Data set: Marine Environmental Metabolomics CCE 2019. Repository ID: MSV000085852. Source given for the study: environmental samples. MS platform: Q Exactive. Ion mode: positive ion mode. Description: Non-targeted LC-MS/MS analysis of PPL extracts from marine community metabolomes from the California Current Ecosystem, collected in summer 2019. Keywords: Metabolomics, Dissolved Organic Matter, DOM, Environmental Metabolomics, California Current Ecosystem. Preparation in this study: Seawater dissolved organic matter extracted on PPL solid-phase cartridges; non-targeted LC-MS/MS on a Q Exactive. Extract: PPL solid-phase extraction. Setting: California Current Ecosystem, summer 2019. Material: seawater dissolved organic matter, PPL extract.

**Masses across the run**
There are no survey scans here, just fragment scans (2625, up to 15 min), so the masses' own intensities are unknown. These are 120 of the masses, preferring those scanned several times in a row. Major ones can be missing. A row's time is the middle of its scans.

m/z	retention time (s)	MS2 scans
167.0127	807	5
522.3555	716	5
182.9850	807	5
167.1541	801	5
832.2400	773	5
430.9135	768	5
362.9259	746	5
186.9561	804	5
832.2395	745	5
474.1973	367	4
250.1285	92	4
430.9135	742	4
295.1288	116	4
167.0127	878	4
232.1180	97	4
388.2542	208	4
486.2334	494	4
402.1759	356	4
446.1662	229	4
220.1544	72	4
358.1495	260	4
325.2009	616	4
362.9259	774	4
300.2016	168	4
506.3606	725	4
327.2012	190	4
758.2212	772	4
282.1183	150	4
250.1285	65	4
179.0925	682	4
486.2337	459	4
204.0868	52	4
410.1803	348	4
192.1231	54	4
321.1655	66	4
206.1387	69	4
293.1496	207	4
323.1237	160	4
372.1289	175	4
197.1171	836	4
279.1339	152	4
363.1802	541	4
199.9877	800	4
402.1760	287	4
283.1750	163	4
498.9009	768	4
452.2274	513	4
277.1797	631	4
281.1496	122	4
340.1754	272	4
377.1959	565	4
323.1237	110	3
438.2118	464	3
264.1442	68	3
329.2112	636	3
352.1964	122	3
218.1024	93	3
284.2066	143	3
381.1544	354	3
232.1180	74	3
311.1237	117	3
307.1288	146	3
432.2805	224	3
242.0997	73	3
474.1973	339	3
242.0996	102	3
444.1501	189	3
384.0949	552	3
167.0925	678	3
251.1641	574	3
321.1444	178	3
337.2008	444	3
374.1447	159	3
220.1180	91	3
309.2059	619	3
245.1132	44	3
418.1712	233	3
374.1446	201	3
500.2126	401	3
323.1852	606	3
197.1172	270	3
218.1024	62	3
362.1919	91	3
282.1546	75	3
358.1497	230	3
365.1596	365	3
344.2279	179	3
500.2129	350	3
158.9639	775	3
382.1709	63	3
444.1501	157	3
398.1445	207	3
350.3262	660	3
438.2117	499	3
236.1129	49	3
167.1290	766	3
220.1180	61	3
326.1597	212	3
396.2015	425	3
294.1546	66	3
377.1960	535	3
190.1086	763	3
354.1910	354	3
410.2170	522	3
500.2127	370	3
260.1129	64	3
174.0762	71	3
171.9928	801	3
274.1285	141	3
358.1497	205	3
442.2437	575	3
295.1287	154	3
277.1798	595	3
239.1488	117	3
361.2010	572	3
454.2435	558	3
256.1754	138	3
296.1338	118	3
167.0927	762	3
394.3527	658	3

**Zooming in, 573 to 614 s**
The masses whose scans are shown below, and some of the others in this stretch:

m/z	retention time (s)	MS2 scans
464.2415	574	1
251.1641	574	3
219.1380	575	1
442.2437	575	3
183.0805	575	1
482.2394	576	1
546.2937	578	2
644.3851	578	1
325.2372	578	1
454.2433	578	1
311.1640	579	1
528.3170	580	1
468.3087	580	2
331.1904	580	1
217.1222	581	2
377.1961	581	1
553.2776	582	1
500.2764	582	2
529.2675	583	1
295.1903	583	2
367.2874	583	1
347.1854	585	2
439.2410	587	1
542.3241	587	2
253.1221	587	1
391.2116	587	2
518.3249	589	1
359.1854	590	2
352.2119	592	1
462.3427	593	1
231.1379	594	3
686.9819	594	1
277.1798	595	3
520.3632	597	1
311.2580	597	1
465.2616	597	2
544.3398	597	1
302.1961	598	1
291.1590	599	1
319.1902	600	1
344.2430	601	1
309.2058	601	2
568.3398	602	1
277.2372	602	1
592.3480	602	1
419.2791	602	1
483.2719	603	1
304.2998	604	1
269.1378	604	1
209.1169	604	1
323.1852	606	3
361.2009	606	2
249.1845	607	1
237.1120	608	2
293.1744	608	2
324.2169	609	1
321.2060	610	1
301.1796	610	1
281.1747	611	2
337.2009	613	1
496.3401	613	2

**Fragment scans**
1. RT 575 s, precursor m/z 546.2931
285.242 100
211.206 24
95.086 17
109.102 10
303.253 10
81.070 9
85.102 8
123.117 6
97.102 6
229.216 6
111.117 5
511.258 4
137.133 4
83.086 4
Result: A weak lead: SQMG 14:0, C23H44O11S, [M+NH4]+. (p = 0.67).
Peak assignments: 81.070: C6H9+ | 85.102: C6H13+ | 95.086: C7H11+ | 97.102: C7H13+ | 109.102: C8H13+ | 111.117: C8H15+ | 123.117: C9H15+ | 137.133: C10H17+ | 211.206: C14H27O+ | 229.216: C14H29O2+ | 285.242: C17H33O3+ | 303.253: C17H35O4+ | 511.258: C23H43O10S+

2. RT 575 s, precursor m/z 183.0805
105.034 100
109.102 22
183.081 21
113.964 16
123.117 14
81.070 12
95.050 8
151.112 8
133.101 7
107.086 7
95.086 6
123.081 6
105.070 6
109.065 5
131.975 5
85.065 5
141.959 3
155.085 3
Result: [M+H]+ of C13H10O; best candidate, uncertain: Benzophenone, O=C(c1ccccc1)c1ccccc1. (p = 0.69).
Possible structures for C13H10O [M+H]+ (probability): Benzophenone, O=C(c1ccccc1)c1ccccc1: 0.69 | 1-phenylhepta-3,5-diyn-1-one, CC#CC#CCC(=O)c1ccccc1: 0.07 | something else: 0.24
Peak assignments: 95.050: C6H7O+ | 105.034: C7H5O+ | 183.081: precursor

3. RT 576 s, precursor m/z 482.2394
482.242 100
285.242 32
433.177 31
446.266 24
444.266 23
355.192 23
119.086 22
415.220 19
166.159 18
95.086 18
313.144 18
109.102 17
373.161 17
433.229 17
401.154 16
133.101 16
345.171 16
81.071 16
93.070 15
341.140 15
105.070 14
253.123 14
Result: Ion formula C24H36NO9+; adduct and structure open. (p = 0.97).
Peak assignments: 81.071: C6H9+ | 93.070: C7H9+ | 95.086: C7H11+ | 105.070: C8H9+ | 109.102: C8H13+ | 119.086: C9H11+ | 133.101: C10H13+ | 166.159: C11H20N+ | 253.123: C17H17O2+ | 345.171: C20H25O5+ | 355.192: C22H27O4+ | 415.220: C20H33NO8+• | 482.242: precursor

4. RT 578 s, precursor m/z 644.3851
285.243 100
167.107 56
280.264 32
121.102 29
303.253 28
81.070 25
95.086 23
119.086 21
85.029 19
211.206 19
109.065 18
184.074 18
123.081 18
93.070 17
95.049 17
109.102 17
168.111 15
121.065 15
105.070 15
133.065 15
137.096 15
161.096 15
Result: Ion formula C29H58NO14+; adduct and structure open. (p = 0.96). Class: Glycerolipids. A better scan would help confirm this.
Peak assignments: 81.070: C6H9+ | 85.029: C4H5O2+ | 93.070: C7H9+ | 95.049: C6H7O+ | 95.086: C7H11+ | 105.070: C8H9+ | 109.065: C7H9O+ | 109.102: C8H13+ | 119.086: C9H11+ | 121.065: C8H9O+ | 121.102: C9H13+ | 123.081: C8H11O+ | 133.065: C9H9O+ | 137.096: C9H13O+ | 161.096: C11H13O+ | 167.107: C10H15O2+ | 211.206: C14H27O+ | 280.264: C18H34NO+ | 285.243: C17H33O3+ | 303.253: C17H35O4+

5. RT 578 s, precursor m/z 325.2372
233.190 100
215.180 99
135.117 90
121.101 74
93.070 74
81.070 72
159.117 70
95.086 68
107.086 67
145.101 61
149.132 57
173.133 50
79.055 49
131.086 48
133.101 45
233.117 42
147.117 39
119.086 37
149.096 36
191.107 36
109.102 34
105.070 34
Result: Probably MG 16:3, C19H32O4, as [M+H]+. (p = 0.84).
Peak assignments: 79.055: C6H7+ | 81.070: C6H9+ | 93.070: C7H9+ | 95.086: C7H11+ | 105.070: C8H9+ | 107.086: C8H11+ | 109.102: C8H13+ | 119.086: C9H11+ | 121.101: C9H13+ | 131.086: C10H11+ | 133.101: C10H13+ | 135.117: C10H15+ | 145.101: C11H13+ | 147.117: C11H15+ | 149.096: C10H13O+ | 149.132: C11H17+ | 159.117: C12H15+ | 173.133: C13H17+ | 215.180: C16H23+ | 233.190: C16H25O+

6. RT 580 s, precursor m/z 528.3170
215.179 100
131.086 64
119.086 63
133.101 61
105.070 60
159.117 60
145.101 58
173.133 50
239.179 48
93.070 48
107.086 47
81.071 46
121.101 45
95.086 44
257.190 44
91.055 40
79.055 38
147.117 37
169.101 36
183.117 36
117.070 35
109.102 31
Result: Ion formula probably C27H46NO9+. (p = 0.60).
Peak assignments: 79.055: C6H7+ | 81.071: C6H9+ | 91.055: C7H7+ | 93.070: C7H9+ | 95.086: C7H11+ | 105.070: C8H9+ | 107.086: C8H11+ | 109.102: C8H13+ | 117.070: C9H9+ | 119.086: C9H11+ | 121.101: C9H13+ | 131.086: C10H11+ | 133.101: C10H13+ | 145.101: C11H13+ | 147.117: C11H15+ | 159.117: C12H15+ | 169.101: C13H13+ | 173.133: C13H17+ | 183.117: C14H15+ | 215.179: C16H23+ | 239.179: C18H23+

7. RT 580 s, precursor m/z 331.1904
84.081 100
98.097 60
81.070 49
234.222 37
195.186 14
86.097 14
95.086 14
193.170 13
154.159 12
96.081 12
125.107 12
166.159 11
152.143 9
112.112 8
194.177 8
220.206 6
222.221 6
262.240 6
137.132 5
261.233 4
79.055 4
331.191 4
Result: Fragments with one fitting formula: 166.159 C11H20N+, 154.159 C10H20N+, 152.143 C10H18N+, 137.132 C10H17+, 125.107 C7H13N2+, 112.112 C7H14N+, 98.097 C6H12N+, 96.081 C6H10N+, 95.086 C7H11+, 86.097 C5H12N+, 84.081 C5H10N+, 81.070 C6H9+. No confident formula. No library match.

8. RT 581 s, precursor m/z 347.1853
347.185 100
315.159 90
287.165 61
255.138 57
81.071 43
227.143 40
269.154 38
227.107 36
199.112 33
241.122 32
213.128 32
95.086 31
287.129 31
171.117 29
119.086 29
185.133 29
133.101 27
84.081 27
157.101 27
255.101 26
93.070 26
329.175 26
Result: Precursor loses H2O to 329.175, CH4O to 315.159, C2H4O2 to 287.165, C6H10O5 to 185.133. Fragments with one fitting formula: 171.117 C13H15+, 157.101 C12H13+, 133.101 C10H13+, 119.086 C9H11+, 95.086 C7H11+, 93.070 C7H9+, 84.081 C5H10N+, 81.071 C6H9+. No confident formula. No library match.

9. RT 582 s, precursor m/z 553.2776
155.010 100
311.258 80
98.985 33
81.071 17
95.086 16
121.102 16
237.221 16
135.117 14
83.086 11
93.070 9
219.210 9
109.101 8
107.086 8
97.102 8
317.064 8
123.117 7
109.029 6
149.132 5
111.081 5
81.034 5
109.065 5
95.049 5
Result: A weak lead: LPI 16:1, C25H47O12P, [M+H-H2O]+. (p = 0.68).
Peak assignments: 81.034: C5H5O+ | 81.071: C6H9+ | 83.086: C6H11+ | 93.070: C7H9+ | 95.049: C6H7O+ | 95.086: C7H11+ | 97.102: C7H13+ | 98.985: H4O4P+ | 107.086: C8H11+ | 109.029: C6H5O2+ | 109.065: C7H9O+ | 109.101: C8H13+ | 111.081: C7H11O+ | 121.102: C9H13+ | 123.117: C9H15+ | 135.117: C10H15+ | 149.132: C11H17+ | 155.010: C3H8O5P+ | 219.210: C16H27+ | 237.221: C16H29O+ | 311.258: C19H35O3+ | 317.064: C9H18O10P+

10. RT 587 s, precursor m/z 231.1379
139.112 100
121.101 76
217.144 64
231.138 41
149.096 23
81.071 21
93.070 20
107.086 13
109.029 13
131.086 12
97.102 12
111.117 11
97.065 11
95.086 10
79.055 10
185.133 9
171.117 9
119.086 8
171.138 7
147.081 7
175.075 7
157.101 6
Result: Ion formula C15H19O2+; adduct and structure open. (p = 1.00).
Peak assignments: 79.055: C6H7+ | 81.071: C6H9+ | 93.070: C7H9+ | 95.086: C7H11+ | 97.065: C6H9O+ | 97.102: C7H13+ | 107.086: C8H11+ | 109.029: C6H5O2+ | 111.117: C8H15+ | 119.086: C9H11+ | 121.101: C9H13+ | 131.086: C10H11+ | 139.112: C9H15O+ | 147.081: C10H11O+ | 149.096: C10H13O+ | 157.101: C12H13+ | 171.117: C13H15+ | 175.075: C11H11O2+ | 185.133: C14H17+ | 231.138: precursor

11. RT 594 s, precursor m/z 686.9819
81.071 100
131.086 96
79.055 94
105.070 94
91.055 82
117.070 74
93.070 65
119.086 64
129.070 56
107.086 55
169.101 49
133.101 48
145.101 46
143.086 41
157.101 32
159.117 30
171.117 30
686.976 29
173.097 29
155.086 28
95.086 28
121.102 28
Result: Fragments with one fitting formula: 171.117 C13H15+, 169.101 C13H13+, 159.117 C12H15+, 157.101 C12H13+, 155.086 C12H11+, 145.101 C11H13+, 143.086 C11H11+, 133.101 C10H13+, 131.086 C10H11+, 129.070 C10H9+, 121.102 C9H13+, 119.086 C9H11+, 117.070 C9H9+, 107.086 C8H11+, 105.070 C8H9+, 95.086 C7H11+, 93.070 C7H9+, 91.055 C7H7+, 81.071 C6H9+, 79.055 C6H7+. No confident formula. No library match.

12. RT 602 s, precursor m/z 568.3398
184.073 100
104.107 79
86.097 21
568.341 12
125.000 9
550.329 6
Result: [M+H]+ of LPC 22:6, C30H50NO7P (rule-based lipid annotation). Double-bond position and branching are not determined.
Peak assignments: 86.097: C5H12N+ | 104.107: C5H14NO+ | 125.000: C2H6O4P+ | 184.073: C5H15NO4P+ | 550.329: C30H49NO6P+ | 568.341: precursor

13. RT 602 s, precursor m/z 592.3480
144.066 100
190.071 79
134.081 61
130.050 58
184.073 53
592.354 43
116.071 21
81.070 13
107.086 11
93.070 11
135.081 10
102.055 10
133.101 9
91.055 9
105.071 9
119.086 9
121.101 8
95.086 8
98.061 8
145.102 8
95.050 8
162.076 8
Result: Formula only (level 4): ion C32H50NO9+; adduct uncertain.
Peak assignments: 81.070: C6H9+ | 91.055: C7H7+ | 93.070: C7H9+ | 95.050: C6H7O+ | 95.086: C7H11+ | 98.061: C5H8NO+ | 102.055: C4H8NO2+ | 105.071: C8H9+ | 107.086: C8H11+ | 116.071: C5H10NO2+ | 119.086: C9H11+ | 121.101: C9H13+ | 130.050: C5H8NO3+ | 133.101: C10H13+ | 134.081: C5H12NO3+ | 135.081: C9H11O+ | 144.066: C6H10NO3+ | 145.102: C11H13+ | 162.076: C6H12NO4+ | 190.071: C7H12NO5+ | 592.354: precursor

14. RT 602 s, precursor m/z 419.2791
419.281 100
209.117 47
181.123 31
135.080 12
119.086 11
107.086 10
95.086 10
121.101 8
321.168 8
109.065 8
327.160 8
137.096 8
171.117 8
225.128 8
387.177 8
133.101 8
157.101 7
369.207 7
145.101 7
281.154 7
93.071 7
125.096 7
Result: Ion formula C25H39O5+; adduct and structure open. (p = 0.99).
Peak assignments: 93.071: C7H9+ | 95.086: C7H11+ | 107.086: C8H11+ | 109.065: C7H9O+ | 119.086: C9H11+ | 121.101: C9H13+ | 125.096: C8H13O+ | 133.101: C10H13+ | 135.080: C9H11O+ | 137.096: C9H13O+ | 145.101: C11H13+ | 157.101: C12H13+ | 171.117: C13H15+ | 181.123: C11H17O2+ | 209.117: C12H17O3+ | 225.128: C16H17O+ | 419.281: precursor

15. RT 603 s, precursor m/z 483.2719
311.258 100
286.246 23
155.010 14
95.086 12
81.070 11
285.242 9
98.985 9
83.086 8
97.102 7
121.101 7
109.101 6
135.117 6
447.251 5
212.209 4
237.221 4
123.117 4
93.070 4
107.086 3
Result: C22H44O9P+; most likely C22H43O9P as [M+H]+. No structure assigned. (p = 0.96). Class: Glycerophospholipids.
Peak assignments: 81.070: C6H9+ | 83.086: C6H11+ | 93.070: C7H9+ | 95.086: C7H11+ | 97.102: C7H13+ | 98.985: H4O4P+ | 109.101: C8H13+ | 121.101: C9H13+ | 123.117: C9H15+ | 135.117: C10H15+ | 155.010: C3H8O5P+ | 237.221: C16H29O+ | 285.242: C17H33O3+ | 311.258: C19H35O3+ | 447.251: C22H40O7P+

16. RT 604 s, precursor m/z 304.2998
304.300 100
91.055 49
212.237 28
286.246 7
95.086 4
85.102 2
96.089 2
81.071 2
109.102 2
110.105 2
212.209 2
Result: [M]+ of C21H38N: Benzododecinium, CCCCCCCCCCCC[N+](C)(C)Cc1ccccc1, or an isomer much like it. (p = 0.95). Class: Benzene and substituted derivatives.
Peak assignments: 81.071: C6H9+ | 85.102: C6H13+ | 91.055: C7H7+ | 95.086: C7H11+ | 212.237: C14H30N+ | 304.300: precursor

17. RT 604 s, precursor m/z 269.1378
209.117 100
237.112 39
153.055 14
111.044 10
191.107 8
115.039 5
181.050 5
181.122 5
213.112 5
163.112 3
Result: Ion formula C14H21O5+; adduct and structure open. (p = 1.00).
Peak assignments: 111.044: C6H7O2+ | 115.039: C5H7O3+ | 153.055: C8H9O3+ | 181.050: C9H9O4+ | 181.122: C11H17O2+ | 191.107: C12H15O2+ | 209.117: C12H17O3+ | 213.112: C11H17O4+ | 237.112: C13H17O4+

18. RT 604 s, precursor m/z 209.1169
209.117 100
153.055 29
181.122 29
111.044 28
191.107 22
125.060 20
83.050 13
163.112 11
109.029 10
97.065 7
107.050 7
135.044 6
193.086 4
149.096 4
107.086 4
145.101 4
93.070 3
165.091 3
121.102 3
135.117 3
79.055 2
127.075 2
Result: Ion formula C12H17O3+; adduct and structure open. (p = 1.00).
Peak assignments: 79.055: C6H7+ | 83.050: C5H7O+ | 93.070: C7H9+ | 97.065: C6H9O+ | 107.050: C7H7O+ | 107.086: C8H11+ | 109.029: C6H5O2+ | 111.044: C6H7O2+ | 121.102: C9H13+ | 125.060: C7H9O2+ | 127.075: C7H11O2+ | 135.044: C8H7O2+ | 135.117: C10H15+ | 145.101: C11H13+ | 149.096: C10H13O+ | 153.055: C8H9O3+ | 163.112: C11H15O+ | 165.091: C10H13O2+ | 181.122: C11H17O2+ | 191.107: C12H15O2+ | 193.086: C11H13O3+ | 209.117: precursor

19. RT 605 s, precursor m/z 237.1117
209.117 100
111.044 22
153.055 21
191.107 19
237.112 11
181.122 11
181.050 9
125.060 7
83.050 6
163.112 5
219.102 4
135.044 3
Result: Ion formula C13H17O4+; adduct and structure open. (p = 0.99).
Peak assignments: 83.050: C5H7O+ | 111.044: C6H7O2+ | 125.060: C7H9O2+ | 153.055: C8H9O3+ | 163.112: C11H15O+ | 181.050: C9H9O4+ | 181.122: C11H17O2+ | 191.107: C12H15O2+ | 209.117: C12H17O3+ | 237.112: precursor

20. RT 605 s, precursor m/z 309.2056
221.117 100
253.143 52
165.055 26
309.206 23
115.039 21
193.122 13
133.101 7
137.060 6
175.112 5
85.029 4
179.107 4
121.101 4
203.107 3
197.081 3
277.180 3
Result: C18H29O4+; most likely C18H28O4 as [M+H]+. No structure assigned. (p = 0.94).
Peak assignments: 85.029: C4H5O2+ | 115.039: C5H7O3+ | 121.101: C9H13+ | 133.101: C10H13+ | 137.060: C8H9O2+ | 165.055: C9H9O3+ | 175.112: C12H15O+ | 179.107: C11H15O2+ | 193.122: C12H17O2+ | 221.117: C13H17O3+ | 253.143: C14H21O4+ | 309.206: precursor

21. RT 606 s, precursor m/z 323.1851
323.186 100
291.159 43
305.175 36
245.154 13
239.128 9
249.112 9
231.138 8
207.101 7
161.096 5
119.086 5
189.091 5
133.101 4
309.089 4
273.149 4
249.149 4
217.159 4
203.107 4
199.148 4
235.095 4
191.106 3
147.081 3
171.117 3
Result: C18H27O5+; most likely C18H26O5 as [M+H]+. No structure assigned. (p = 0.96).
Peak assignments: 119.086: C9H11+ | 133.101: C10H13+ | 147.081: C10H11O+ | 161.096: C11H13O+ | 171.117: C13H15+ | 189.091: C12H13O2+ | 191.106: C12H15O2+ | 199.148: C15H19+ | 203.107: C13H15O2+ | 207.101: C12H15O3+ | 217.159: C15H21O+ | 231.138: C15H19O2+ | 239.128: C13H19O4+ | 245.154: C16H21O2+ | 249.112: C14H17O4+ | 249.149: C15H21O3+ | 273.149: C17H21O3+ | 291.159: C17H23O4+ | 305.175: C18H25O4+ | 323.186: precursor

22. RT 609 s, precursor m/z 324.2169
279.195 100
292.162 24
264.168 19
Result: Ion formula C18H30NO4+; adduct and structure open. (p = 0.99).
Peak assignments: 279.195: C17H27O3+

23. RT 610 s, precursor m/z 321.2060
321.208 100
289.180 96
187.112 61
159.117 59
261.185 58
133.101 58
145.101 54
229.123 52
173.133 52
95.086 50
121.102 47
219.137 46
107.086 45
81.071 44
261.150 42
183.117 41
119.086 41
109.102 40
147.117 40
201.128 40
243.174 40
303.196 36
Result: Ion formula C19H29O4+; adduct and structure open. (p = 1.00).
Peak assignments: 81.071: C6H9+ | 95.086: C7H11+ | 107.086: C8H11+ | 109.102: C8H13+ | 119.086: C9H11+ | 121.102: C9H13+ | 133.101: C10H13+ | 145.101: C11H13+ | 147.117: C11H15+ | 159.117: C12H15+ | 173.133: C13H17+ | 187.112: C13H15O+ | 201.128: C14H17O+ | 243.174: C17H23O+ | 261.150: C16H21O3+ | 261.185: C17H25O2+ | 289.180: C18H25O3+ | 303.196: C19H27O3+ | 321.208: precursor

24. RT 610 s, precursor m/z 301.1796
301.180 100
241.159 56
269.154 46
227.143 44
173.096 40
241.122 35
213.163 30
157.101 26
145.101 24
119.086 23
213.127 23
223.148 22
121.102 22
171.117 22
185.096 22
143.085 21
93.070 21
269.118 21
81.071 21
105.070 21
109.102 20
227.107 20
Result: Ion formula C19H25O3+; adduct and structure open. (p = 1.00).
Peak assignments: 81.071: C6H9+ | 93.070: C7H9+ | 105.070: C8H9+ | 109.102: C8H13+ | 119.086: C9H11+ | 121.102: C9H13+ | 143.085: C11H11+ | 145.101: C11H13+ | 157.101: C12H13+ | 171.117: C13H15+ | 173.096: C12H13O+ | 185.096: C13H13O+ | 213.127: C15H17O+ | 213.163: C16H21+ | 223.148: C17H19+ | 227.107: C15H15O2+ | 227.143: C16H19O+ | 241.122: C16H17O2+ | 241.159: C17H21O+ | 269.154: C18H21O2+ | 301.180: precursor

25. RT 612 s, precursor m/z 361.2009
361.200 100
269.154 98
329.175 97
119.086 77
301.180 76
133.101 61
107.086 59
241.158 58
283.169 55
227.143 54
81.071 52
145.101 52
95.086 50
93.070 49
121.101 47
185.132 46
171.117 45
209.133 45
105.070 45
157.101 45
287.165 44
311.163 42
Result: Ion formula C21H29O5+; adduct and structure open. (p = 1.00).
Peak assignments: 81.071: C6H9+ | 93.070: C7H9+ | 95.086: C7H11+ | 105.070: C8H9+ | 107.086: C8H11+ | 119.086: C9H11+ | 121.101: C9H13+ | 133.101: C10H13+ | 145.101: C11H13+ | 157.101: C12H13+ | 171.117: C13H15+ | 209.133: C16H17+ | 227.143: C16H19O+ | 241.158: C17H21O+ | 269.154: C18H21O2+ | 283.169: C19H23O2+ | 287.165: C18H23O3+ | 301.180: C19H25O3+ | 329.175: C20H25O4+ | 361.200: precursor

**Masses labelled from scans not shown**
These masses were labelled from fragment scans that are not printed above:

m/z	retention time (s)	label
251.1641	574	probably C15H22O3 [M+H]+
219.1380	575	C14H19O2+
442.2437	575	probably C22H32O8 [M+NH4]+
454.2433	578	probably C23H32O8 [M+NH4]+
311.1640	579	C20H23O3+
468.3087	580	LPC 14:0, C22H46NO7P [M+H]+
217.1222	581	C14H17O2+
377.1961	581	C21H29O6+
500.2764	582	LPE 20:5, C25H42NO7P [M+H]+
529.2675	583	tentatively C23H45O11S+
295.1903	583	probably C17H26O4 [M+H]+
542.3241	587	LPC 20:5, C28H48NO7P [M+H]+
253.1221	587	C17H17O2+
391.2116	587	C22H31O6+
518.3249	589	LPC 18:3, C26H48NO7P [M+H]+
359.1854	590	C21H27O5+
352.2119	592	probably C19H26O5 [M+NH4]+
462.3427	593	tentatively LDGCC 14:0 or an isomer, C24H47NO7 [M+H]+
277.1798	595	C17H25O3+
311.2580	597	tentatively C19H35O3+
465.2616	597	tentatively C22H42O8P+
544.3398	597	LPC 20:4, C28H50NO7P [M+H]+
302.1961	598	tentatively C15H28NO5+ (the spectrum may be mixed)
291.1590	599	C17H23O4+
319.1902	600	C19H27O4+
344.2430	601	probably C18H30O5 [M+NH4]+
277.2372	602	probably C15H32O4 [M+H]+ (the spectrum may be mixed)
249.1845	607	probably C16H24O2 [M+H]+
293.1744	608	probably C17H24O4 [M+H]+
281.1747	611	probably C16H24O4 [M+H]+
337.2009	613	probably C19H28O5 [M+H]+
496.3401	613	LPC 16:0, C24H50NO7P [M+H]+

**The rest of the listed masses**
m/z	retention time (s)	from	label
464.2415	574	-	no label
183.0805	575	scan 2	tentatively Benzophenone, C13H10O [M+H]+, usually a lab contaminant
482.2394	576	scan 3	C24H36NO9+
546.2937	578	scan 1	tentatively SQMG 14:0, C23H44O11S [M+NH4]+
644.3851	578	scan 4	probably C29H58NO14+
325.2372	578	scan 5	likely MG 16:3, C19H32O4 [M+H]+
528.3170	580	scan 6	tentatively C27H46NO9+
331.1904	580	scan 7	no label
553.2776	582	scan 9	tentatively LPI 16:1, C25H47O12P [M+H-H2O]+
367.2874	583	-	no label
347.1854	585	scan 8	no label
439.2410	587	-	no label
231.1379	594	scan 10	C15H19O2+
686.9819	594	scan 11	no label
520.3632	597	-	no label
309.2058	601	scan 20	probably C18H28O4 [M+H]+
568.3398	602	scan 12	LPC 22:6, C30H50NO7P [M+H]+
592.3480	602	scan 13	C32H50NO9+
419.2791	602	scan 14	C25H39O5+
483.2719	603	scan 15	probably C22H43O9P [M+H]+
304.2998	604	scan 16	Benzododecinium or an isomer, C21H38N [M]+, usually a lab contaminant
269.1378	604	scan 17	C14H21O5+
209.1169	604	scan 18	C12H17O3+
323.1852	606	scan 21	probably C18H26O5 [M+H]+
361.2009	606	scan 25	C21H29O5+
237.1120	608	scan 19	C13H17O4+
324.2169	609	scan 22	C18H30NO4+
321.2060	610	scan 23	C19H29O4+
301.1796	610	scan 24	C19H25O3+